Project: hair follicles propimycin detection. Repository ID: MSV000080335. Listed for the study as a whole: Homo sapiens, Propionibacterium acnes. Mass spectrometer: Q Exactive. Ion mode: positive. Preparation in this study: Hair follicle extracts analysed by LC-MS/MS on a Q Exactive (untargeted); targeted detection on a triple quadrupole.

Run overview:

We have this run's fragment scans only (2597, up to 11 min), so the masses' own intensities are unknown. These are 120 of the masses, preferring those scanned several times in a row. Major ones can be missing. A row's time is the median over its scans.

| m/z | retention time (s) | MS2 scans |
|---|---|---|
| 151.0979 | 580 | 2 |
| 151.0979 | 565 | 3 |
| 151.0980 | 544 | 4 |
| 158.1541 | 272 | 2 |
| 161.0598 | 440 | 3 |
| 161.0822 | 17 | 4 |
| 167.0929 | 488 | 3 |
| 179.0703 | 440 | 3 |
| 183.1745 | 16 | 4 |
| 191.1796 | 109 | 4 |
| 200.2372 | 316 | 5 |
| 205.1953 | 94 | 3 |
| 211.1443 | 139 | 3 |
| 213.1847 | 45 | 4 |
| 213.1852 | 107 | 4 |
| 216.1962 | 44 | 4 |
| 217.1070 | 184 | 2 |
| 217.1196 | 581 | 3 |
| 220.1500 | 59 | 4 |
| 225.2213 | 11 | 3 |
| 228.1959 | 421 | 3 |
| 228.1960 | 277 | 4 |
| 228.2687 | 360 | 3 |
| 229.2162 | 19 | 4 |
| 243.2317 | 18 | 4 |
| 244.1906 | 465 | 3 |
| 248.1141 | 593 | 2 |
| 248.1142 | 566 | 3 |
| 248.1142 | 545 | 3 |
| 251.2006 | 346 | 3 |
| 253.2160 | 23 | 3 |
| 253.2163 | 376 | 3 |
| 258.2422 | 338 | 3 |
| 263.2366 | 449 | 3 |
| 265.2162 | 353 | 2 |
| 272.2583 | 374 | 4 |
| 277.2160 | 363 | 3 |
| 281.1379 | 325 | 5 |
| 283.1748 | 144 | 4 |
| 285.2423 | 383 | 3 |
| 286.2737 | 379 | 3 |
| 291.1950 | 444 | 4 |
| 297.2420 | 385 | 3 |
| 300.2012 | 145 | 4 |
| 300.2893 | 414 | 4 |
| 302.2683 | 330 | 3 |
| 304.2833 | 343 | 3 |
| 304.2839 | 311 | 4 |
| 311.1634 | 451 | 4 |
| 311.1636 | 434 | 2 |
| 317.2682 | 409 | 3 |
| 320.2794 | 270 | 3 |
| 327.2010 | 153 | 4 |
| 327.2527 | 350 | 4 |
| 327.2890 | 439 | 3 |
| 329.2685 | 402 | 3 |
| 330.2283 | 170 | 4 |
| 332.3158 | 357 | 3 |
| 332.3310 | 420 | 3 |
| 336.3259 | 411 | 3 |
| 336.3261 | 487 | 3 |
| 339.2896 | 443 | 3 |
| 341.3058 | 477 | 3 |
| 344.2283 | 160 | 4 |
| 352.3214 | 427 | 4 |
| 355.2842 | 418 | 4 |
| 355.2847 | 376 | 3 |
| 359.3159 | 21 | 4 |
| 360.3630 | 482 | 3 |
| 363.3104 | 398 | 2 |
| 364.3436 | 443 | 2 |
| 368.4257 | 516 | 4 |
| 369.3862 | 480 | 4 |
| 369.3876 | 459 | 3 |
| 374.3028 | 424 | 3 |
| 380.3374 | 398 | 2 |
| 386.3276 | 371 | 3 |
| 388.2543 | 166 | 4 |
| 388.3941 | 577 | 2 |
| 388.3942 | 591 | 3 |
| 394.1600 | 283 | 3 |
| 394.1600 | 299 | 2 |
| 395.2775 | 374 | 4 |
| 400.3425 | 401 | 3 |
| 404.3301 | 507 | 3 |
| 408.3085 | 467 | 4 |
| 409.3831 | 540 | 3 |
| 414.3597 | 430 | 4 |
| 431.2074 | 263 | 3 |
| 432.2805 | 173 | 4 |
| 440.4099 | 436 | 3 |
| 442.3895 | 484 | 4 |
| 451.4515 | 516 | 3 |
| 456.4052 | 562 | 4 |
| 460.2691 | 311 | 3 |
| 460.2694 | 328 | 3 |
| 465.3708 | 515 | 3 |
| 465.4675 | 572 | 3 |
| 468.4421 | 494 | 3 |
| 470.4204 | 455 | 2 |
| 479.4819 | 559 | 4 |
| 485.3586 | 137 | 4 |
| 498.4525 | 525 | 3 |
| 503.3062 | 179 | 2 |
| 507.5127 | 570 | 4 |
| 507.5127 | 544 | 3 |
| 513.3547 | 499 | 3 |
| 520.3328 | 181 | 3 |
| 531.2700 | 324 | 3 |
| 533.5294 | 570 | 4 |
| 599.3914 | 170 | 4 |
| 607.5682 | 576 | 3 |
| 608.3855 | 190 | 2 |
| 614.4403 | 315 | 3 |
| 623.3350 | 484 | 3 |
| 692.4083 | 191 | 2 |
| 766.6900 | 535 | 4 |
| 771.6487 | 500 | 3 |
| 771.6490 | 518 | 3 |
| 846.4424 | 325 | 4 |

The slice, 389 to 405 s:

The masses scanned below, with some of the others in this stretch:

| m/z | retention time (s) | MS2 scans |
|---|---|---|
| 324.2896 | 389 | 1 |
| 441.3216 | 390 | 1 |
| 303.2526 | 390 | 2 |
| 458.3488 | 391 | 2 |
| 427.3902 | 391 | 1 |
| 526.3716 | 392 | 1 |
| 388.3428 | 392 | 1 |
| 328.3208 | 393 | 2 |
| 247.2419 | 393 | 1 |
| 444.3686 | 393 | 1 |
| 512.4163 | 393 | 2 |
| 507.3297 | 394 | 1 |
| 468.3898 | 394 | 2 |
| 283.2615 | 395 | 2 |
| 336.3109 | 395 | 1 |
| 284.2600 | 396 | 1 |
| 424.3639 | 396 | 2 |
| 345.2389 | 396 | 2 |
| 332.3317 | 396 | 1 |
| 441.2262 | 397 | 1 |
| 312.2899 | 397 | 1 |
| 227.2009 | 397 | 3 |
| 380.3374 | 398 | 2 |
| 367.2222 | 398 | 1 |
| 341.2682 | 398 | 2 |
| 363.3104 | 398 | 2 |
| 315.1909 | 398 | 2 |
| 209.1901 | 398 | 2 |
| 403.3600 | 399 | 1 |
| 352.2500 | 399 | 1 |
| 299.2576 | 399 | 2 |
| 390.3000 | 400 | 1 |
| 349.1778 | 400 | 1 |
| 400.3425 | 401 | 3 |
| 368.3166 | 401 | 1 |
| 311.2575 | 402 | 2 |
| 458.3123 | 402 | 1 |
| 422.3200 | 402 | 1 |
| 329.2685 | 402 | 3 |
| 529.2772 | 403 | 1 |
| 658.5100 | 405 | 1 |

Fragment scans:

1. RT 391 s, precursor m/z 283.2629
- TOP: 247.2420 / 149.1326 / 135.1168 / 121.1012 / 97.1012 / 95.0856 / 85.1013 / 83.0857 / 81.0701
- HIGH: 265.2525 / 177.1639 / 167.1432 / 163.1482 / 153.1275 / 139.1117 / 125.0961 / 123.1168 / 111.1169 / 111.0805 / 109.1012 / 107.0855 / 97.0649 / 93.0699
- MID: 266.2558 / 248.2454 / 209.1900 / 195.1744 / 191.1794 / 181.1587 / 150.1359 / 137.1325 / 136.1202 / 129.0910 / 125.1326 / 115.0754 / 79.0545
The ion is C18H35O2+. (p = 1.00).
Assigned peaks:
79.0545 C6H7+
81.0701 C6H9+
83.0857 C6H11+
85.1013 C6H13+ loss of C12H22O2
93.0699 C7H9+
95.0856 C7H11+ loss of C11H24O2
97.0649 C6H9O+ loss of C12H26O
97.1012 C7H13+ loss of C11H22O2
107.0855 C8H11+
109.1012 C8H13+ loss of C10H22O2
111.0805 C7H11O+ loss of C11H24O
111.1169 C8H15+ loss of C10H20O2
115.0754 C6H11O2+ loss of C12H24
125.0961 C8H13O+ loss of C10H22O
125.1326 C9H17+ loss of C9H18O2
129.0910 C7H13O2+ loss of C11H22
137.1325 C10H17+ loss of C8H18O2
139.1117 C9H15O+ loss of C9H20O
149.1326 C11H17+
153.1275 C10H17O+ loss of C8H18O
167.1432 C11H19O+ loss of C7H16O
181.1587 C12H21O+ loss of C6H14O
195.1744 C13H23O+ loss of C5H12O
209.1900 C14H25O+ loss of C4H10O
247.2420 C18H31+ loss of 2 H2O
265.2525 C18H33O+ loss of H2O

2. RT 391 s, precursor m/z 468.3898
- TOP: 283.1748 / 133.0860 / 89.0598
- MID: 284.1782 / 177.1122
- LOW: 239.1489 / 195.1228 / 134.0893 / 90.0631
Ion C24H54NO7+, likely [M+NH4]+ of C24H50O7; structure open. (p = 0.84). Class: Organooxygen compounds.
Assigned peaks:
195.1228 C8H19O5+
239.1489 C10H23O6+
283.1748 C12H27O7+ loss of C12H27N
Structure candidates for C24H50O7 [M+NH4]+, most likely first:
Hexaethylene glycol monododecyl ether, CCCCCCCCCCCCOCCOCCOCCOCCOCCOCCO, p=0.36
CCCCCCCCCCC(C)OCCOCCOCCOCCOCCOCCO (in silico), p=0.05
something else, p=0.59

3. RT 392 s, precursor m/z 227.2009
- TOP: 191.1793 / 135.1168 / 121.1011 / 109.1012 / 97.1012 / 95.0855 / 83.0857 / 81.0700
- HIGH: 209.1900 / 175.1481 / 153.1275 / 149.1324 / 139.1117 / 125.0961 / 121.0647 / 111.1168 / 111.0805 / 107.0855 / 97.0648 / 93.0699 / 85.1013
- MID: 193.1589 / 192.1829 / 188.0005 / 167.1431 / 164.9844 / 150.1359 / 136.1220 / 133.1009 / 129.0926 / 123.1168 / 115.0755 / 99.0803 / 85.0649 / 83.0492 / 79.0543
Ion C14H27O2+, likely [M+H]+ of C14H26O2; structure open. (p = 0.95).
Assigned peaks:
79.0543 C6H7+
81.0700 C6H9+ loss of C8H18O2
83.0492 C5H7O+ loss of C9H20O
83.0857 C6H11+ loss of C8H16O2
85.0649 C5H9O+ loss of C9H18O
85.1013 C6H13+ loss of C8H14O2
93.0699 C7H9+
95.0855 C7H11+ loss of C7H16O2
97.0648 C6H9O+ loss of C8H18O
97.1012 C7H13+ loss of C7H14O2
99.0803 C6H11O+ loss of C8H16O
107.0855 C8H11+
109.1012 C8H13+ loss of C6H14O2
111.0805 C7H11O+ loss of C7H16O
111.1168 C8H15+ loss of C6H12O2
115.0755 C6H11O2+ loss of C8H16
125.0961 C8H13O+ loss of C6H14O
139.1117 C9H15O+ loss of C5H12O
149.1324 C11H17+
153.1275 C10H17O+ loss of C4H10O
167.1431 C11H19O+ loss of C3H8O
175.1481 C13H19+
191.1793 C14H23+ loss of 2 H2O
193.1589 C13H21O+
209.1900 C14H25O+ loss of H2O
Structure candidates, most likely first:
delta-Tetradecalactone, CCCCCCCCCC1CCCC(=O)O1 as [M+H]+, p=0.13
gamma-Tetradecalactone, CCCCCCCCCCC1CCC(=O)O1 as [M+H]+, p=0.07
hydroxytetradecanoate, CCCCCCCCCCCC(O)CC(=O)O as [M+H-H2O]+, p=0.06
something else, p=0.74

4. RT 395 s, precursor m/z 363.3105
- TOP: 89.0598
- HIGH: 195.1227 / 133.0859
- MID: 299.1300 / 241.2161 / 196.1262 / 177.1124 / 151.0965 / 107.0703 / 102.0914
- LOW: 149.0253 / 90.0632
Ion C20H43O5+, likely [M+H]+ of C20H42O5; structure open. (p = 0.94). Class: Organooxygen compounds.
Assigned peaks:
107.0703 C4H11O3+
151.0965 C6H15O4+
195.1227 C8H19O5+ loss of C12H24

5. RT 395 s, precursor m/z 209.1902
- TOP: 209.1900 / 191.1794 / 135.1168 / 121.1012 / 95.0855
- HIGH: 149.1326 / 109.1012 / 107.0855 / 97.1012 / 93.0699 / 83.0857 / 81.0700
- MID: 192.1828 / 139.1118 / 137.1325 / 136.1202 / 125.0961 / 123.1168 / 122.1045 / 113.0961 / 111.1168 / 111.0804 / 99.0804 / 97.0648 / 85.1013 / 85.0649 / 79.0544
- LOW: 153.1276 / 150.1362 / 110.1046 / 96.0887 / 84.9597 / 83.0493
The ion is C14H25O+. (p = 1.00). Class: Fatty Acyls.
Assigned peaks:
79.0544 C6H7+ loss of C8H18O
81.0700 C6H9+ loss of C8H16O
83.0493 C5H7O+ loss of C9H18
83.0857 C6H11+ loss of C8H14O
85.0649 C5H9O+ loss of C9H16
85.1013 C6H13+ loss of C8H12O
93.0699 C7H9+ loss of C7H16O
95.0855 C7H11+ loss of C7H14O
97.0648 C6H9O+ loss of C8H16
97.1012 C7H13+ loss of C7H12O
99.0804 C6H11O+ loss of C8H14
107.0855 C8H11+ loss of C6H14O
109.1012 C8H13+ loss of C6H12O
111.0804 C7H11O+ loss of C7H14
111.1168 C8H15+ loss of C6H10O
113.0961 C7H13O+ loss of C7H12
125.0961 C8H13O+ loss of C6H12
137.1325 C10H17+ loss of C4H8O
139.1118 C9H15O+ loss of C5H10
149.1326 C11H17+ loss of C3H8O
153.1276 C10H17O+ loss of C4H8
191.1794 C14H23+ loss of H2O
209.1900 C14H25O+ (precursor)

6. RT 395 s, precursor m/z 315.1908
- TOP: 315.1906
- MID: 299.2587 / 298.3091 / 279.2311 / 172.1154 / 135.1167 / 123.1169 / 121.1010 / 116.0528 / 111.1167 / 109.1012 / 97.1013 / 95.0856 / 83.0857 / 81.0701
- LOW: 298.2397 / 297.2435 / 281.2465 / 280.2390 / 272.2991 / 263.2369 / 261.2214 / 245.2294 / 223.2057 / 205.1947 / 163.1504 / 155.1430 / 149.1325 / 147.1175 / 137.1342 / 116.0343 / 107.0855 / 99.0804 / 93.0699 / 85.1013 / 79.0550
Fragments with one fitting formula: 149.1325 C11H17+, 147.1175 C11H15+, 116.0343 C4H6NO3+, 111.1167 C8H15+, 109.1012 C8H13+, 107.0855 C8H11+, 97.1013 C7H13+, 95.0856 C7H11+, 93.0699 C7H9+, 85.1013 C6H13+, 83.0857 C6H11+, 81.0701 C6H9+, 79.0550 C6H7+.

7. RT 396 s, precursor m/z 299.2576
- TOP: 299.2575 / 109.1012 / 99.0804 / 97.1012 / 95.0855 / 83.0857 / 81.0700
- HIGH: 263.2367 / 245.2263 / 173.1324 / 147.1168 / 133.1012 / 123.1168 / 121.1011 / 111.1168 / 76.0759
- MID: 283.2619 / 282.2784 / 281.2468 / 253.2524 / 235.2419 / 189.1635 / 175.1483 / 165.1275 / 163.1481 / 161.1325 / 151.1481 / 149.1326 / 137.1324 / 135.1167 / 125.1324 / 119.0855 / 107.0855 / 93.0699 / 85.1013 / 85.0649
The ion is C18H35O3+. (p = 1.00).
Assigned peaks:
81.0700 C6H9+
83.0857 C6H11+
85.0649 C5H9O+
85.1013 C6H13+
93.0699 C7H9+
95.0855 C7H11+
97.1012 C7H13+
99.0804 C6H11O+
107.0855 C8H11+
109.1012 C8H13+ loss of C10H22O3
111.1168 C8H15+ loss of C10H20O3
119.0855 C9H11+
125.1324 C9H17+ loss of C9H18O3
133.1012 C10H13+
137.1324 C10H17+ loss of C8H18O3
147.1168 C11H15+
149.1326 C11H17+
151.1481 C11H19+ loss of C7H16O3
161.1325 C12H17+
163.1481 C12H19+
235.2419 C17H31+ loss of CH2O2 + H2O
245.2263 C18H29+ loss of 3 H2O
253.2524 C17H33O+ loss of CH2O2
263.2367 C18H31O+ loss of 2 H2O
281.2468 C18H33O2+ loss of H2O
299.2575 C18H35O3+ (precursor)

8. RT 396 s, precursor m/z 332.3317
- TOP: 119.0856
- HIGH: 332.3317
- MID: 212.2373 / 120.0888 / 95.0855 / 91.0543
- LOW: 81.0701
Likely dodecyl-[(4-ethylphenyl)methyl]-dimethylazanium, CCCCCCCCCCCC[N+](C)(C)Cc1ccc(CC)cc1 or a close isomer (C23H42N, [M]+). (p = 0.70). Class: Benzene and substituted derivatives.
Assigned peaks:
81.0701 C6H9+
91.0543 C7H7+
95.0855 C7H11+
119.0856 C9H11+
212.2373 C14H30N+ loss of C9H12
332.3317 C23H42N+ (precursor)

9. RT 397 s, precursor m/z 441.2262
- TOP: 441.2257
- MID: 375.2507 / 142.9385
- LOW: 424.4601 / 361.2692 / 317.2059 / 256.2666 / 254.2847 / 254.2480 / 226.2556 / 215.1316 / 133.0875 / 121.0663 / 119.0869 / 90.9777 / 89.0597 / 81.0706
Mass differences fit SO3 to 361.2692. Fragments with one fitting formula: 89.0597 C4H9O2+.

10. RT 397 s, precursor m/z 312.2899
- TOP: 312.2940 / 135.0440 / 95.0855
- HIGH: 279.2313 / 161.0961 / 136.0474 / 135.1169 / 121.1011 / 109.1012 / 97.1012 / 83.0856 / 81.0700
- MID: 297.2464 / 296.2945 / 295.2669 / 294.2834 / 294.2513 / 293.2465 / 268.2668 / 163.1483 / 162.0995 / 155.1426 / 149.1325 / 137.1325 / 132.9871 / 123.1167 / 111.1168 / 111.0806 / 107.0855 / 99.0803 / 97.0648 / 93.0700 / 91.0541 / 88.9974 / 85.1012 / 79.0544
Fragments with one fitting formula: 137.1325 C10H17+, 111.1168 C8H15+, 109.1012 C8H13+, 107.0855 C8H11+, 97.1012 C7H13+, 95.0855 C7H11+, 93.0700 C7H9+, 91.0541 C7H7+, 85.1012 C6H13+, 83.0856 C6H11+, 81.0700 C6H9+, 79.0544 C6H7+. Commonly read as 91.0541 (benzyl or tropylium), though other structures fit.

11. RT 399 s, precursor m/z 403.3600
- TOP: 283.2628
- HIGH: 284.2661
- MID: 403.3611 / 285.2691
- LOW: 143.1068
[M]+ of C23H48NO4; a weak lead is 2-hexadecanoyloxyethyl-bis(2-hydroxyethyl)-methylazanium, CCCCCCCCCCCCCCCC(=O)OCC[N+](C)(CCO)CCO or something close to it. The selected precursor is its M+1 isotope peak. (p = 0.62)

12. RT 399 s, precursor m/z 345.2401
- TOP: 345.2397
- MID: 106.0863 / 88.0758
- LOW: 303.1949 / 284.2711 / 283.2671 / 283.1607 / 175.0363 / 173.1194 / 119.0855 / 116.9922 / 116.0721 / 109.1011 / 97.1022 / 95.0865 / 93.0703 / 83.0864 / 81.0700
The ion is C20H34NaO3+. Another ion of the same compound would help confirm this.

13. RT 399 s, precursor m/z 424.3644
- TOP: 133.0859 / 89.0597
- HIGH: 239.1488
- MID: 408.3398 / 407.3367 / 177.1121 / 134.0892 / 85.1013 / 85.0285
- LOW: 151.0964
[M+NH4]+ of C22H46O6; a weak lead is Laureth-5, CCCCCCCCCCCCOCCOCCOCCOCCOCCO or something close to it. (p = 0.62). Class: Organooxygen compounds.
Assigned peaks:
85.0285 C4H5O2+
85.1013 C6H13+
151.0964 C6H15O4+
239.1488 C10H23O6+ loss of C12H27N
407.3367 C22H47O6+ loss of NH3

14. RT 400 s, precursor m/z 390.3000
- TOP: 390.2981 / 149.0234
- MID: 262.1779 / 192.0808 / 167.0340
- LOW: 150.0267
Tentative composition C22H41NNaO3+. Another ion of the same compound would help confirm this.

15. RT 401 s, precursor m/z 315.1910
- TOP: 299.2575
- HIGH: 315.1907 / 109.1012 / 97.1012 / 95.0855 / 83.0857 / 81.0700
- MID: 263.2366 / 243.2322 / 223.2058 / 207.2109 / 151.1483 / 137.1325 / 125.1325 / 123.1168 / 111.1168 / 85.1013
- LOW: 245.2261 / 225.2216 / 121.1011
Fragments with one fitting formula: 151.1483 C11H19+, 137.1325 C10H17+, 125.1325 C9H17+, 111.1168 C8H15+, 109.1012 C8H13+, 97.1012 C7H13+, 95.0855 C7H11+, 85.1013 C6H13+, 83.0857 C6H11+, 81.0700 C6H9+.

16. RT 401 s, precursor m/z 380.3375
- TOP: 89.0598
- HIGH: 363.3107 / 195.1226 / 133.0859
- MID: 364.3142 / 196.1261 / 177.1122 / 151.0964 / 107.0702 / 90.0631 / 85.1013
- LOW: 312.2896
Elutes with scan 4, and the two masses fit one molecule, C20H42O5, as [M+H]+ there and [M+NH4]+ here. Likely 3,6,9,12-Tetraoxatetracosan-1-ol, CCCCCCCCCCCCOCCOCCOCCOCCO or a close isomer (C20H42O5, [M+NH4]+). (p = 0.71). Class: Organooxygen compounds.
Assigned peaks:
85.1013 C6H13+
107.0702 C4H11O3+
151.0964 C6H15O4+
195.1226 C8H19O5+ loss of C12H27N
312.2896 C19H38NO2+
363.3107 C20H43O5+ loss of NH3

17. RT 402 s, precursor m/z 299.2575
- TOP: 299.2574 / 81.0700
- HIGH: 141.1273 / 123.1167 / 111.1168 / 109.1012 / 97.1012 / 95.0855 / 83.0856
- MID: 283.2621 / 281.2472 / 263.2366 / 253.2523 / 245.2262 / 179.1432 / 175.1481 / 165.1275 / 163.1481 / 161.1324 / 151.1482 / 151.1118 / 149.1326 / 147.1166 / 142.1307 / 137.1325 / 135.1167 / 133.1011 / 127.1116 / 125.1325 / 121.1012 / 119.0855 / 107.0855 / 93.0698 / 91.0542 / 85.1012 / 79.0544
The ion is C18H35O3+. (p = 1.00).
Assigned peaks:
79.0544 C6H7+
81.0700 C6H9+
83.0856 C6H11+
85.1012 C6H13+
91.0542 C7H7+
93.0698 C7H9+
95.0855 C7H11+
97.1012 C7H13+
107.0855 C8H11+
109.1012 C8H13+ loss of C10H22O3
111.1168 C8H15+ loss of C10H20O3
119.0855 C9H11+
125.1325 C9H17+ loss of C9H18O3
127.1116 C8H15O+ loss of C10H20O2
133.1011 C10H13+
137.1325 C10H17+ loss of C8H18O3
141.1273 C9H17O+ loss of C9H18O2
147.1166 C11H15+
149.1326 C11H17+
151.1118 C10H15O+
151.1482 C11H19+ loss of C7H16O3
161.1324 C12H17+
163.1481 C12H19+
245.2262 C18H29+ loss of 3 H2O
253.2523 C17H33O+ loss of CH2O2
263.2366 C18H31O+ loss of 2 H2O
281.2472 C18H33O2+ loss of H2O
299.2574 C18H35O3+ (precursor)

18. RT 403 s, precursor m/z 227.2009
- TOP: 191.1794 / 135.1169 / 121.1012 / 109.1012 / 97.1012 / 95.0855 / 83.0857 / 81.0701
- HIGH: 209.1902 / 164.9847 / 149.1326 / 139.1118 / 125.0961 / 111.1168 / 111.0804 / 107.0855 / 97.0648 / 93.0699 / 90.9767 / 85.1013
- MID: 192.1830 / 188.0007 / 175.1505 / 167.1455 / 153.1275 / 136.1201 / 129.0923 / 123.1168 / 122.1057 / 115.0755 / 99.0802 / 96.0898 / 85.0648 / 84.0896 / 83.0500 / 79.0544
Ion C14H27O2+, likely [M+H]+ of C14H26O2; structure open. (p = 0.95).
Assigned peaks:
79.0544 C6H7+
81.0701 C6H9+ loss of C8H18O2
83.0500 C5H7O+ loss of C9H20O
83.0857 C6H11+ loss of C8H16O2
85.0648 C5H9O+ loss of C9H18O
85.1013 C6H13+ loss of C8H14O2
93.0699 C7H9+
95.0855 C7H11+ loss of C7H16O2
97.0648 C6H9O+ loss of C8H18O
97.1012 C7H13+ loss of C7H14O2
99.0802 C6H11O+ loss of C8H16O
107.0855 C8H11+
109.1012 C8H13+ loss of C6H14O2
111.0804 C7H11O+ loss of C7H16O
111.1168 C8H15+ loss of C6H12O2
115.0755 C6H11O2+ loss of C8H16
125.0961 C8H13O+ loss of C6H14O
139.1118 C9H15O+ loss of C5H12O
149.1326 C11H17+
153.1275 C10H17O+ loss of C4H10O
191.1794 C14H23+ loss of 2 H2O
209.1902 C14H25O+ loss of H2O
Structure candidates, most likely first:
delta-Tetradecalactone, CCCCCCCCCC1CCCC(=O)O1 as [M+H]+, p=0.13
gamma-Tetradecalactone, CCCCCCCCCCC1CCC(=O)O1 as [M+H]+, p=0.07
hydroxytetradecanoate, CCCCCCCCCCCC(O)CC(=O)O as [M+H-H2O]+, p=0.06
something else, p=0.74

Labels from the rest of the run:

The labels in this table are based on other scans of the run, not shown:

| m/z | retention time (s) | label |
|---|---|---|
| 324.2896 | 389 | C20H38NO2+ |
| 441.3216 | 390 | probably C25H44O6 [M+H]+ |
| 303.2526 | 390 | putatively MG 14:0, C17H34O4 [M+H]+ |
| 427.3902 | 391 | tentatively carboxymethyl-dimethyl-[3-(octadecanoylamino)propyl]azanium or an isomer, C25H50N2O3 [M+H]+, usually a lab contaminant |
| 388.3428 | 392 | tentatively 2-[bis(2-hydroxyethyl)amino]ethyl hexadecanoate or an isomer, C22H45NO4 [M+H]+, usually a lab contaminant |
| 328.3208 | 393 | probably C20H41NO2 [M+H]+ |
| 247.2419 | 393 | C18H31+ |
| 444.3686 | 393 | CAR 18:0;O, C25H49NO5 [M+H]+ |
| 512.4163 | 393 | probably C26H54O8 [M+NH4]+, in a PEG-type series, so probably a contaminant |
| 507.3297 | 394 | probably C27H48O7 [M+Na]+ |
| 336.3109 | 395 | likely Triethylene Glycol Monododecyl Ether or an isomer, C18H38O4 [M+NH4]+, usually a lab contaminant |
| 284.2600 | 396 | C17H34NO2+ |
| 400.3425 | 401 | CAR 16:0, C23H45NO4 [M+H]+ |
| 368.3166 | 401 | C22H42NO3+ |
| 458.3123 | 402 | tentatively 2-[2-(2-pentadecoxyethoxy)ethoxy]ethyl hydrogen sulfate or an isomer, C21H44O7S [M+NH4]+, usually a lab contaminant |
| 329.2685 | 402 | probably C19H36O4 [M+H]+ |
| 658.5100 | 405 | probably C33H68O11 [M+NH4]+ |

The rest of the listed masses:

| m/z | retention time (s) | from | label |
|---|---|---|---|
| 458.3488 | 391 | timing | probably [M+NH4]+ of the molecule that gives 441.3216 (C25H44O6) |
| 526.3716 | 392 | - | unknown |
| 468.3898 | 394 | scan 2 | probably C24H50O7 [M+NH4]+, in a PEG-type series, so probably a contaminant |
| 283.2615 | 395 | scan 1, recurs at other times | C18H35O2+ (perhaps background, or a peak's tail) |
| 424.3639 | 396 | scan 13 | tentatively Laureth-5 or an isomer, C22H46O6 [M+NH4]+, usually a lab contaminant |
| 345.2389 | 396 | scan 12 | probably C20H34NaO3+ |
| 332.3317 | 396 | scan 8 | likely dodecyl-[(4-ethylphenyl)methyl]-dimethylazanium or an isomer, C23H42N [M]+, usually a lab contaminant |
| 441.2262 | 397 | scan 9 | unknown |
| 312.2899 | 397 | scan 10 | unknown |
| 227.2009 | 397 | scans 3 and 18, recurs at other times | probably C14H26O2 [M+H]+ (perhaps background, or a peak's tail) |
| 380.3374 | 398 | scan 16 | likely 3,6,9,12-Tetraoxatetracosan-1-ol or an isomer, C20H42O5 [M+NH4]+, usually a lab contaminant |
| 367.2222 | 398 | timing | probably [M+K]+ of the molecule that gives 329.2685 (C19H36O4) |
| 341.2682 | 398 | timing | probably [M+Na]+ of the molecule that gives 336.3109 (likely Triethylene Glycol Monododecyl Ether or an isomer), usually a lab contaminant |
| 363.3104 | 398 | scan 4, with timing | probably [M+H]+ of the molecule that gives 380.3374 (likely 3,6,9,12-Tetraoxatetracosan-1-ol or an isomer), usually a lab contaminant |
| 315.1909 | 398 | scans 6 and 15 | unknown |
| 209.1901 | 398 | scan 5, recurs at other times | C14H25O+ (perhaps background, or a peak's tail) |
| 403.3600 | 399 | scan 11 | perhaps an isotope peak of C23H48NO4+ |
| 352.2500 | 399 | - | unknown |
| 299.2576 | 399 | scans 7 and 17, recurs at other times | C18H35O3+ (perhaps background, or a peak's tail) |
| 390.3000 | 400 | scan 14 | tentatively C22H41NNaO3+ |
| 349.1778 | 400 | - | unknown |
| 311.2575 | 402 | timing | probably [M+H-H2O]+ of the molecule that gives 329.2685 (C19H36O4) |
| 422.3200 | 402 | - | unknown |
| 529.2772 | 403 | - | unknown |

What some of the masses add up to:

- At 390 s, 2 masses probably come from one molecule, C25H44O6: 441.3216 [M+H]+ and 458.3488 [M+NH4]+.
- At 395 s, 2 masses probably come from one molecule, likely Triethylene Glycol Monododecyl Ether or an isomer (C18H38O4), usually a lab contaminant: 336.3109 [M+NH4]+ and 341.2682 [M+Na]+.
- At 398 s, 2 masses probably come from one molecule, likely 3,6,9,12-Tetraoxatetracosan-1-ol or an isomer (C20H42O5), usually a lab contaminant: 380.3374 [M+NH4]+ and 363.3104 [M+H]+.
- At 402 s, 3 masses probably come from one molecule, C19H36O4: 329.2685 [M+H]+, 367.2222 [M+K]+ and 311.2575 [M+H-H2O]+.